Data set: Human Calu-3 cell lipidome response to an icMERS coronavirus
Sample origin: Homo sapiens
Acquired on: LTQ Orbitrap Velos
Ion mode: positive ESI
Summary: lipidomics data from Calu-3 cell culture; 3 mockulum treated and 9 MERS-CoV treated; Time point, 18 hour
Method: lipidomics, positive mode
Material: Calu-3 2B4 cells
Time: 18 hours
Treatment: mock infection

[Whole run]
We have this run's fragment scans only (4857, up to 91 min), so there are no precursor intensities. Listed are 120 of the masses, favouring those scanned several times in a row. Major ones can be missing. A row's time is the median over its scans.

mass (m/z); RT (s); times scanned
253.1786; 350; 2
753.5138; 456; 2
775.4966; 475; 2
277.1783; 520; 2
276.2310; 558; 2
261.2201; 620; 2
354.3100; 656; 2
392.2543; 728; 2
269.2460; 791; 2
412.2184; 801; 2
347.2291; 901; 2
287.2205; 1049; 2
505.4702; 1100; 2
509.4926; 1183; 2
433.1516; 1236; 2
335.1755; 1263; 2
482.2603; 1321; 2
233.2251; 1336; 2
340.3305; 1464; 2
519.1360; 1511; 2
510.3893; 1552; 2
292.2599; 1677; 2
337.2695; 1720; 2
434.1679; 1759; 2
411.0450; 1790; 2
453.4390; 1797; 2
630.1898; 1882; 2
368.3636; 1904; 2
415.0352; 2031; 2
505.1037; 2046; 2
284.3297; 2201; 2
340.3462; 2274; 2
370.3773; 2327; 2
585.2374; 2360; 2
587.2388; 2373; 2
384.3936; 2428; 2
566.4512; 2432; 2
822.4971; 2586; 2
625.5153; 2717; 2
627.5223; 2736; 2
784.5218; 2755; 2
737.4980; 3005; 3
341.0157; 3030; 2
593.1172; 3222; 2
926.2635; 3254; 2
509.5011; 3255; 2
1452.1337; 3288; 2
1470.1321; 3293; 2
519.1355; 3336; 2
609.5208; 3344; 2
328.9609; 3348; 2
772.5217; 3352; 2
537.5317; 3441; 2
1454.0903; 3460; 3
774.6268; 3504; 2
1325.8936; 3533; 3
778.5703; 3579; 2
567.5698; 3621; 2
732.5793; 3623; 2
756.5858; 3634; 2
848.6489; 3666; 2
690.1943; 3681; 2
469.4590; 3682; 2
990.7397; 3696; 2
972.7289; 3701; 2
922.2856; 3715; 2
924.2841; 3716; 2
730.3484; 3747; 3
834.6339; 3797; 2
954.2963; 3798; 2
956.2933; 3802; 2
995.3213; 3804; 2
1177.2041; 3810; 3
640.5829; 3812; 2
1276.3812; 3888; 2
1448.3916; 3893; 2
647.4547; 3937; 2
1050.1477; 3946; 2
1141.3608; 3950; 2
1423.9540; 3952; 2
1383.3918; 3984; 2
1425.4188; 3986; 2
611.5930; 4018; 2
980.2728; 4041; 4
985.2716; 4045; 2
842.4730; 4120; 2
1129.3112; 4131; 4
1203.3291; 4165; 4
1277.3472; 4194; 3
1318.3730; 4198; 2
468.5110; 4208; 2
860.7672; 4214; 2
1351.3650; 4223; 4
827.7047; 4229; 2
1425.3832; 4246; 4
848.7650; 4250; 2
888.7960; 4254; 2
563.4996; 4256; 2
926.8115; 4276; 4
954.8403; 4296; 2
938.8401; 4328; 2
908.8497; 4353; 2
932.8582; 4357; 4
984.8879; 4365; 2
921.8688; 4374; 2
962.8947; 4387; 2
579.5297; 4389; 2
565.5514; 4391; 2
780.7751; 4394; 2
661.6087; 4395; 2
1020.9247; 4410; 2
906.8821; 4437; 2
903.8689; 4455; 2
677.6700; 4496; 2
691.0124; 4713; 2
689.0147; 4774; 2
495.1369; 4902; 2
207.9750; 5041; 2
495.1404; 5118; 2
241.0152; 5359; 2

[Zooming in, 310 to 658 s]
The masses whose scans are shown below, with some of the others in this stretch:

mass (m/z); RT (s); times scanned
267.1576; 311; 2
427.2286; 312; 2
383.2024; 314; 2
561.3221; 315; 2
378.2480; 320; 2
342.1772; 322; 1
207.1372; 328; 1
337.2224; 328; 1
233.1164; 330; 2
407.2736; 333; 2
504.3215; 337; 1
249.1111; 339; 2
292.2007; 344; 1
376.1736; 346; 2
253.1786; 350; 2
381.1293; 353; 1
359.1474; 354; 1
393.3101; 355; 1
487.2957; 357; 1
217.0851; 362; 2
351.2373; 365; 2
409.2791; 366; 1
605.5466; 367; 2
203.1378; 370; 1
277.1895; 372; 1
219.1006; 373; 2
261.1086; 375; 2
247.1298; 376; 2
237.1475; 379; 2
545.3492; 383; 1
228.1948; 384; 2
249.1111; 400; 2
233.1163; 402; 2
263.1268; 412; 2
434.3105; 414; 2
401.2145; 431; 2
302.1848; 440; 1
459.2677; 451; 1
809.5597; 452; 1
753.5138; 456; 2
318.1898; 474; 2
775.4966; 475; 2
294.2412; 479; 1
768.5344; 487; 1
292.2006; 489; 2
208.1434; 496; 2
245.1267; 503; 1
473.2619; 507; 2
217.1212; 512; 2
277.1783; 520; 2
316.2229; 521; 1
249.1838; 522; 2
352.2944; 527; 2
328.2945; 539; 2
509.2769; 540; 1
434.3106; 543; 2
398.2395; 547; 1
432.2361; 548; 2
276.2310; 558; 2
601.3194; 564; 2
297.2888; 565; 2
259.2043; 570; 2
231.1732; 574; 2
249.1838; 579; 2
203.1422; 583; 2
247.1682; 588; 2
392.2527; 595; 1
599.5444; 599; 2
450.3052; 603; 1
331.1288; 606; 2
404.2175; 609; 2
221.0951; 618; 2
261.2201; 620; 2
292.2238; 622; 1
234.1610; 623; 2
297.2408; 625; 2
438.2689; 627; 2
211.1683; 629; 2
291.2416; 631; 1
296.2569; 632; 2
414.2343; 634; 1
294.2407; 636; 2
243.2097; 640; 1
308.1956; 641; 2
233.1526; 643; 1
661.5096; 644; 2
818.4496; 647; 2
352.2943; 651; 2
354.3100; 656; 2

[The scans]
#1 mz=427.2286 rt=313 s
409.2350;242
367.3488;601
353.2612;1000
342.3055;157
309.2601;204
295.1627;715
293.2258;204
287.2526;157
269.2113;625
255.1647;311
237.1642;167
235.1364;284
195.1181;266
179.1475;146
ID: The ion is C20H36NaO8+. This scan alone may not settle the call. Much of the strong signal is not assigned to this ion.

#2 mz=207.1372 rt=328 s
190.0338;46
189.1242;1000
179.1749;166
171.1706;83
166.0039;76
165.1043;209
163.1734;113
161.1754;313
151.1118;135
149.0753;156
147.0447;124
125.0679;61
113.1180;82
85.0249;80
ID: Best ion formula, uncertain: C13H19O2+. This scan alone may not settle the call.

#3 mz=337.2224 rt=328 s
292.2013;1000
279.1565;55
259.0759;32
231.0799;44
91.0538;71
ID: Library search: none. Tentative formulas, best first: C17H29N4O3+, score 0.76. The first would be C17H28N4O3 as [M+H]+. Under C17H29N4O3+: fragment formulas: 292.2013 C16H26N3O2+, 91.0538 C7H7+. Neutral losses: CH3NO to 292.2013.

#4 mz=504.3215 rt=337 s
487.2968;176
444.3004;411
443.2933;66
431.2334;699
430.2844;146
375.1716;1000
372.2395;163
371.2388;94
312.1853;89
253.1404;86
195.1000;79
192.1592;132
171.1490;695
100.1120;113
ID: Best ion formula, uncertain: C29H47NO4P+. This ion alone may not settle the call.
Peak formulas, by exact mass: 375.1716 C21H28O4P+; 431.2334 C25H36O4P+; 487.2968 C29H44O4P+

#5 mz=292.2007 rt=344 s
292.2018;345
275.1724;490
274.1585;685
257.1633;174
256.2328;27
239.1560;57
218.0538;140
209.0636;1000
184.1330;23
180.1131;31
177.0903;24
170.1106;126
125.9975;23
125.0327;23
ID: Best ion formula, uncertain: C16H26N3O2+. This scan alone may not settle the call. Much of the strong signal is not assigned to this ion.

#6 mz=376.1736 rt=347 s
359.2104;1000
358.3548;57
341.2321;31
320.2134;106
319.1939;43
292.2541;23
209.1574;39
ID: Best ion formula, uncertain: C20H26NO6+. This scan alone may not settle the call. Much of the strong signal is not assigned to this ion.

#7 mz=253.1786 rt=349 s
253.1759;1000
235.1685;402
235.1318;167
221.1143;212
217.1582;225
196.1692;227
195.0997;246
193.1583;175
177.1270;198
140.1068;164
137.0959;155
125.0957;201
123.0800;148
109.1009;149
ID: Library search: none. Formula: undetermined. Neutral losses: H2O to 235.1685, 2 H2O to 217.1582, C2H4O2 to 193.1583. Small ions: 137.0959 C9H13O+, 109.1009 C8H13+.

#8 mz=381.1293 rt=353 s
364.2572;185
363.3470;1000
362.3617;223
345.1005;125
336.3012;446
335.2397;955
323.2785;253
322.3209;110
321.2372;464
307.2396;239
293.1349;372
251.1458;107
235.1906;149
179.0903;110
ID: Best ion formula, uncertain: C20H22NaO6+.

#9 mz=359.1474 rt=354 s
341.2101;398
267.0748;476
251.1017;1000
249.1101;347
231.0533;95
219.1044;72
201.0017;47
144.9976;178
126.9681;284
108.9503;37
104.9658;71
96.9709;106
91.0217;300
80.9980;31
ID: Best ion formula, uncertain: C20H23O6+. This scan alone may not settle the call. Much of the strong signal is not assigned to this ion.

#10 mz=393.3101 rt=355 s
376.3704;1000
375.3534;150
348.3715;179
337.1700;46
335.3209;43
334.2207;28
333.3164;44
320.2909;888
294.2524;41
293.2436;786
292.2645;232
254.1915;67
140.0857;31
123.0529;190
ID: Best ion formula, uncertain: C23H41N2O3+. This scan alone may not settle the call. Much of the strong signal is not assigned to this ion.

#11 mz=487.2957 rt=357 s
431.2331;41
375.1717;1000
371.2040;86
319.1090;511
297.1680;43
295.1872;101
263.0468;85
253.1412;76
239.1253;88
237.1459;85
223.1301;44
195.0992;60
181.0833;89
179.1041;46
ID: Likely formula C29H43O4P ([M+H]+, ion C29H44O4P+). This scan alone may not settle the call.
Peak formulas, by exact mass: 263.0468 C13H12O4P+; 319.1090 C17H20O4P+; 375.1717 C21H28O4P+; 431.2331 C25H36O4P+
Ranked candidates for C29H43O4P [M+H]+: CC(C)(C)c1cc2c(c(C(C)(C)C)c1)OP(=O)(O)Oc1c(cc(C(C)(C)C)cc1C(C)(C)C)C2: 38%; CC(C)(C)c1ccc2c(C(C)(C)C)c1Cc1c(C(C)(C)C)ccc(c1C(C)(C)C)OP(=O)(O)O2: 3%; COP1(=O)Oc2c(cc(C(C)(C)C)cc2C(C)(C)C)-c2cc(C(C)(C)C)cc(C(C)(C)C)c2O1: 3%; CC(C)(C)c1cc2c(c(C(C)(C)C)c1)Cc1c(cc(C(C)(C)C)cc1C(C)(C)C)OP(=O)(O)O2: 3%; none of these: 53%

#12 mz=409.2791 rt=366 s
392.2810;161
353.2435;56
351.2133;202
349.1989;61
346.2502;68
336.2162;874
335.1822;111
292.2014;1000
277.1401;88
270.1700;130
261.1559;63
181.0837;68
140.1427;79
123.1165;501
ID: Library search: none. Tentative formulas, best first: C21H37N4O4+, score 0.24. Small ions: 140.1427 C9H18N+, 123.1165 C9H15+.

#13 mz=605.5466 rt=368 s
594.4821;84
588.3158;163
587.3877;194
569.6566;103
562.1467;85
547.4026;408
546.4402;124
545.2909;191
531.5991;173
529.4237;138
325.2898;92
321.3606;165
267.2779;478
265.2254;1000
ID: The ion is C39H73O4+. This scan alone may not settle the call.

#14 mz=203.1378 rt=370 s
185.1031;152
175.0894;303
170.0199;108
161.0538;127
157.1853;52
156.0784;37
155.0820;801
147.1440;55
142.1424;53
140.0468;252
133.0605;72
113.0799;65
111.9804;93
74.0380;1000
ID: Best ion formula, uncertain: C9H19N2O3+. This scan alone may not settle the call. Much of the strong signal is not assigned to this ion.

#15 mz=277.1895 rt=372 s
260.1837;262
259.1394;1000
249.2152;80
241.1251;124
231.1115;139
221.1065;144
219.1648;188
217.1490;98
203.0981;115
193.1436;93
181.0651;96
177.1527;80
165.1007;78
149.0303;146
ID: Best ion formula, uncertain: C16H25N2O2+. This scan alone may not settle the call. Much of the strong signal is not assigned to this ion.

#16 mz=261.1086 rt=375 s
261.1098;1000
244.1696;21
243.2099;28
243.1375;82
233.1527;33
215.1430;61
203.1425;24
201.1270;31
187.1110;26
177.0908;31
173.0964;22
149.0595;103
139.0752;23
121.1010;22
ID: The ion is C13H18NaO4+. This ion alone may not settle the call.
Peak formulas, by exact mass: 121.1010 C9H13+; 139.0752 C8H11O2+; 149.0595 C9H9O2+; 173.0964 C12H13O+; 177.0908 C11H13O2+; 187.1110 C13H15O+; 261.1098 C13H18NaO4+ (precursor)

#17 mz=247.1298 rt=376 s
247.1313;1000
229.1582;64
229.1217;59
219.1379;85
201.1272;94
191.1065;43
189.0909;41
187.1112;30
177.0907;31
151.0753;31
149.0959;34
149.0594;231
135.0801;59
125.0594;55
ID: Best ion formula, uncertain: C15H19O3+.
Peak formulas, by exact mass: 125.0594 C7H9O2+; 135.0801 C9H11O+; 149.0594 C9H9O2+; 149.0959 C10H13O+; 151.0753 C9H11O2+; 177.0907 C11H13O2+; 187.1112 C13H15O+; 189.0909 C12H13O2+; 191.1065 C12H15O2+; 201.1272 C14H17O+; 219.1379 C14H19O2+; 229.1217 C15H17O2+; 247.1313 C15H19O3+ (precursor)

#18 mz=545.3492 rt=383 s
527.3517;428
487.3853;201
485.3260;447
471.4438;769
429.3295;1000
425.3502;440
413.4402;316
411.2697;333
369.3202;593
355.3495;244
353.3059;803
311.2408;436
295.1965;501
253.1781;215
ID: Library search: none. Formula: undetermined. Neutral losses: C6H8O6 to 369.3202.

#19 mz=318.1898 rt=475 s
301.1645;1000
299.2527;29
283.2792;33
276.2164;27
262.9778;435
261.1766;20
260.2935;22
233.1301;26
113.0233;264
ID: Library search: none. Formula: undetermined. Neutral losses: NH3 to 301.1645. Small ions: 113.0233 C5H5O3+.

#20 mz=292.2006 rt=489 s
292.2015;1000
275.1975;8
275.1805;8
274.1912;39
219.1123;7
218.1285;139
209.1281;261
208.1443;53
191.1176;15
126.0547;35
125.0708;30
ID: Likely formula C16H25N3O2 ([M+H]+, ion C16H26N3O2+).
Peak formulas, by exact mass: 125.0708 C6H9N2O+; 126.0547 C6H8NO2+; 191.1176 C11H15N2O+; 208.1443 C11H18N3O+; 209.1281 C11H17N2O2+; 218.1285 C12H16N3O+; 274.1912 C16H24N3O+; 292.2015 C16H26N3O2+ (precursor)

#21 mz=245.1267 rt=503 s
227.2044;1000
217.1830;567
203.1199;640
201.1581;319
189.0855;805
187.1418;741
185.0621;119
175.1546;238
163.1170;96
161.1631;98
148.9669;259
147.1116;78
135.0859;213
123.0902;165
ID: Best ion formula, uncertain: C14H17N2O2+. This scan alone may not settle the call. Much of the strong signal is not assigned to this ion.

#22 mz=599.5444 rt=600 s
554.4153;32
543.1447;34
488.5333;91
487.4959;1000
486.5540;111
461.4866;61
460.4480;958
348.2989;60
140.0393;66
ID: Likely formula C35H66N8 ([M+H]+, ion C35H67N8+). This scan alone may not settle the call.
Peak formulas, by exact mass: 460.4480 C29H56N4+•
Ranked candidates for C35H66N8 [M+H]+: CC(C)(C)CC(C)(C)Nc1nc2nc(n1)N(C1CC(C)(C)NC(C)(C)C1)CCCCCCN2C1CC(C)(C)NC(C)(C)C1: 20%; Cc1nc(NC2CCCCC2)nc(N(CCCCCCN(C)C2CC(C)(C)NC(C)(C)C2)C2CC(C)(C)NC(C)(C)C2)n1: 5%; none of these: 75%

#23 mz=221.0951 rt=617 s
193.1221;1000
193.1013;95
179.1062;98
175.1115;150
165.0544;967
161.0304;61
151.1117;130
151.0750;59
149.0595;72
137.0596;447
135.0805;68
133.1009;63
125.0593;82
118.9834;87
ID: The ion is C16H13O+. This scan alone may not settle the call.

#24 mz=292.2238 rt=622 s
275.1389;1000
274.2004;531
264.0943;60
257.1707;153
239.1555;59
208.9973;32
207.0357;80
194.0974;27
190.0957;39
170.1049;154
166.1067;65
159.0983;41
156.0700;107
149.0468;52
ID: Best ion formula, uncertain: C16H31NNaO2+. This ion alone may not settle the call. Much of the strong signal is not assigned to this ion.

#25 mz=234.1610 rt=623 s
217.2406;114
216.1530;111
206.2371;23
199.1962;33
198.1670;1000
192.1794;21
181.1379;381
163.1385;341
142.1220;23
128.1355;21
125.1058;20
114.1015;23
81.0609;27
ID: Best ion formula, uncertain: C12H25ClNO+. This scan alone may not settle the call. Much of the strong signal is not assigned to this ion.

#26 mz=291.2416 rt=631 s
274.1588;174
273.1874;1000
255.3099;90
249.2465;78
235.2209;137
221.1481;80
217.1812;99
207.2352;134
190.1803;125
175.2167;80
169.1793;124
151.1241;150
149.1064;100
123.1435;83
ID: Best ion formula, uncertain: C18H31N2O+. This scan alone may not settle the call. Much of the strong signal is not assigned to this ion.

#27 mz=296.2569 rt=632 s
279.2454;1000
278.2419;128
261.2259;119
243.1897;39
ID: The ion is C18H34NO2+. Much of the strong signal is not assigned to this ion.

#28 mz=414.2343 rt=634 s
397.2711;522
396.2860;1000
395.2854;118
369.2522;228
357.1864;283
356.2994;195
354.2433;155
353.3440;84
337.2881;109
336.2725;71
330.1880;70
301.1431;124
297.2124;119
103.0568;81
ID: The ion is C21H33N3NaO4+. This ion alone may not settle the call.

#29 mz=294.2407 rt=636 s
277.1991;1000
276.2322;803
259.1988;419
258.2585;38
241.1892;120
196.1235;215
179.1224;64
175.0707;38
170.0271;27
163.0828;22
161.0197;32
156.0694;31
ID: The ion is C18H32NO2+. This scan alone may not settle the call. Much of the strong signal is not assigned to this ion.

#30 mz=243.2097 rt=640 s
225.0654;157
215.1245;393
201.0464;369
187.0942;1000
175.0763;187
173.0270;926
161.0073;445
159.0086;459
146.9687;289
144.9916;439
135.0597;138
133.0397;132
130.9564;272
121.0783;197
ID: The ion is C18H27+. This scan alone may not settle the call. Much of the strong signal is not assigned to this ion.

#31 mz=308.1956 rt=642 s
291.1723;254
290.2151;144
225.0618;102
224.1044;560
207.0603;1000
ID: Best ion formula, uncertain: C16H26N3O3+. This scan alone may not settle the call. Much of the strong signal is not assigned to this ion.

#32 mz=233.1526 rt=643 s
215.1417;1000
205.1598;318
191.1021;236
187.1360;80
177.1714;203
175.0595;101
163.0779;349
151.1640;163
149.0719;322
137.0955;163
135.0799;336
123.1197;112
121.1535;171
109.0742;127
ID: The ion is C15H21O2+.

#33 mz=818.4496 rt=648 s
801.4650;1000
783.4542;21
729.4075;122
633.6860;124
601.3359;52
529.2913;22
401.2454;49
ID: Best ion formula, uncertain: C40H68NO16+. This scan alone may not settle the call. Much of the strong signal is not assigned to this ion.

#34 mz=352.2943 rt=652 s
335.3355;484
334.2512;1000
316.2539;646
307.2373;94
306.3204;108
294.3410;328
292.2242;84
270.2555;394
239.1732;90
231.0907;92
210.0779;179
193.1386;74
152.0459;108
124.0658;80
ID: Best ion formula, uncertain: C20H38N3O2+. This scan alone may not settle the call. Much of the strong signal is not assigned to this ion.

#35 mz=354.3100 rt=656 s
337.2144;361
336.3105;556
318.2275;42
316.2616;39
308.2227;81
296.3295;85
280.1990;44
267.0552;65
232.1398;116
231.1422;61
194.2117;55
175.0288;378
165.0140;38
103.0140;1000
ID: Likely siloxane background ion. This scan alone may not settle the call.

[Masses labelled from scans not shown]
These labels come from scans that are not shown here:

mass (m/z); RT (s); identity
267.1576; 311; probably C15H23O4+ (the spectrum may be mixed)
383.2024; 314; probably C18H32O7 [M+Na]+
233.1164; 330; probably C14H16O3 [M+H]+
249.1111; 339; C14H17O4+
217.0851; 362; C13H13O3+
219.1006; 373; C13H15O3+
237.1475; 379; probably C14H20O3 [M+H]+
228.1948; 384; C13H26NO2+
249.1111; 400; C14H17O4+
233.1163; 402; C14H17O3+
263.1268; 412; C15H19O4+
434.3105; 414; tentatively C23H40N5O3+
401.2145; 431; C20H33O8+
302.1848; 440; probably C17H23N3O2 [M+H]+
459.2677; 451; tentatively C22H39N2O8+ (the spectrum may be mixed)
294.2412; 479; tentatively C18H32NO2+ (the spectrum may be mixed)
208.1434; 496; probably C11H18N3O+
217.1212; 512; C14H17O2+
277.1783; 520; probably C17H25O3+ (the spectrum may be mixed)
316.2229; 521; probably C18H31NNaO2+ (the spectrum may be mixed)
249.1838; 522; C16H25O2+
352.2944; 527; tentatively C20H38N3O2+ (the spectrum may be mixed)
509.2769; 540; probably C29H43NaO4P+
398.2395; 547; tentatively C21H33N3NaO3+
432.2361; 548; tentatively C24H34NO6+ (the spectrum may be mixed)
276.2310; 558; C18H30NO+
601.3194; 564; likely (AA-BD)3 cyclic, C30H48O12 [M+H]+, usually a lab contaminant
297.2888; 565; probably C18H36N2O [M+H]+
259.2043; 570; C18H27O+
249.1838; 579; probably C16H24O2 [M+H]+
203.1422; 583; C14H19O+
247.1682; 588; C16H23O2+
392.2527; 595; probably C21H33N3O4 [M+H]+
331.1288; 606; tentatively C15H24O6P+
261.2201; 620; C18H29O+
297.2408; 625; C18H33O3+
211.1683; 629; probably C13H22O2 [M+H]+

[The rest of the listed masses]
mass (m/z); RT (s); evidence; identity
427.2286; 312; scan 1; probably C20H36NaO8+ (the spectrum may be mixed)
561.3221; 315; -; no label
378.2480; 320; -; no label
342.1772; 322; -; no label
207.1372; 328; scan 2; tentatively C13H19O2+
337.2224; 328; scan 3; no label
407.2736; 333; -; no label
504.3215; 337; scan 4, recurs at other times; tentatively C29H47NO4P+ (perhaps background, or a peak's tail)
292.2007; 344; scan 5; tentatively C16H26N3O2+ (the spectrum may be mixed)
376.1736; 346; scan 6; tentatively C20H26NO6+ (the spectrum may be mixed)
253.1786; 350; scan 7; no label
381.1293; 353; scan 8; tentatively C20H22NaO6+
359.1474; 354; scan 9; tentatively C20H23O6+ (the spectrum may be mixed)
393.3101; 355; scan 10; tentatively C23H41N2O3+ (the spectrum may be mixed)
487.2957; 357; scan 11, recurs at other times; probably C29H43O4P [M+H]+ (perhaps background, or a peak's tail)
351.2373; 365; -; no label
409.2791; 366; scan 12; no label
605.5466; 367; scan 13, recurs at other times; probably C39H73O4+ (perhaps background, or a peak's tail)
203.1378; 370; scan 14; tentatively C9H19N2O3+ (the spectrum may be mixed)
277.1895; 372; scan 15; tentatively C16H25N2O2+ (the spectrum may be mixed)
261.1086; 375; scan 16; probably C13H18NaO4+
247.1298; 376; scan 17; tentatively C15H19O3+
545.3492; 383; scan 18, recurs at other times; no label (perhaps background, or a peak's tail)
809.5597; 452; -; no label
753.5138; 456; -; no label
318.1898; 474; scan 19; no label
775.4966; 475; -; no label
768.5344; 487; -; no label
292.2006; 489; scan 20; probably C16H25N3O2 [M+H]+
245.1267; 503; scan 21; tentatively C14H17N2O2+ (the spectrum may be mixed)
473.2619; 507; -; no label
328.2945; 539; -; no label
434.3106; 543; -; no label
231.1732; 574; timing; probably [M+H-H2O]+ of the molecule that gives 249.1838 (C16H24O2)
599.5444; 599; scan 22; probably C35H66N8 [M+H]+
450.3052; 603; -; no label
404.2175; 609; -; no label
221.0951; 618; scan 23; probably C16H13O+
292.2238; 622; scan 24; tentatively C16H31NNaO2+ (the spectrum may be mixed)
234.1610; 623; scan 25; tentatively C12H25ClNO+ (the spectrum may be mixed)
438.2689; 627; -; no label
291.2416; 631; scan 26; tentatively C18H31N2O+ (the spectrum may be mixed)
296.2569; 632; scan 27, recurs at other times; probably C18H34NO2+ (the spectrum may be mixed) (perhaps background, or a peak's tail)
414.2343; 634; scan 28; probably C21H33N3NaO4+
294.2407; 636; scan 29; probably C18H32NO2+ (the spectrum may be mixed)
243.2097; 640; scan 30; probably C18H27+ (the spectrum may be mixed)
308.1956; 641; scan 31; tentatively C16H26N3O3+ (the spectrum may be mixed)
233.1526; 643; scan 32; probably C15H21O2+
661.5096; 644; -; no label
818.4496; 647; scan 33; tentatively C40H68NO16+ (the spectrum may be mixed)
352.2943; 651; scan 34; tentatively C20H38N3O2+ (the spectrum may be mixed)
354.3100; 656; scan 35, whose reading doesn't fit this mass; no label

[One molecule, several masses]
- At 579 s, 2 masses probably come from one molecule, C16H24O2: 249.1838 [M+H]+ and 231.1732 [M+H-H2O]+.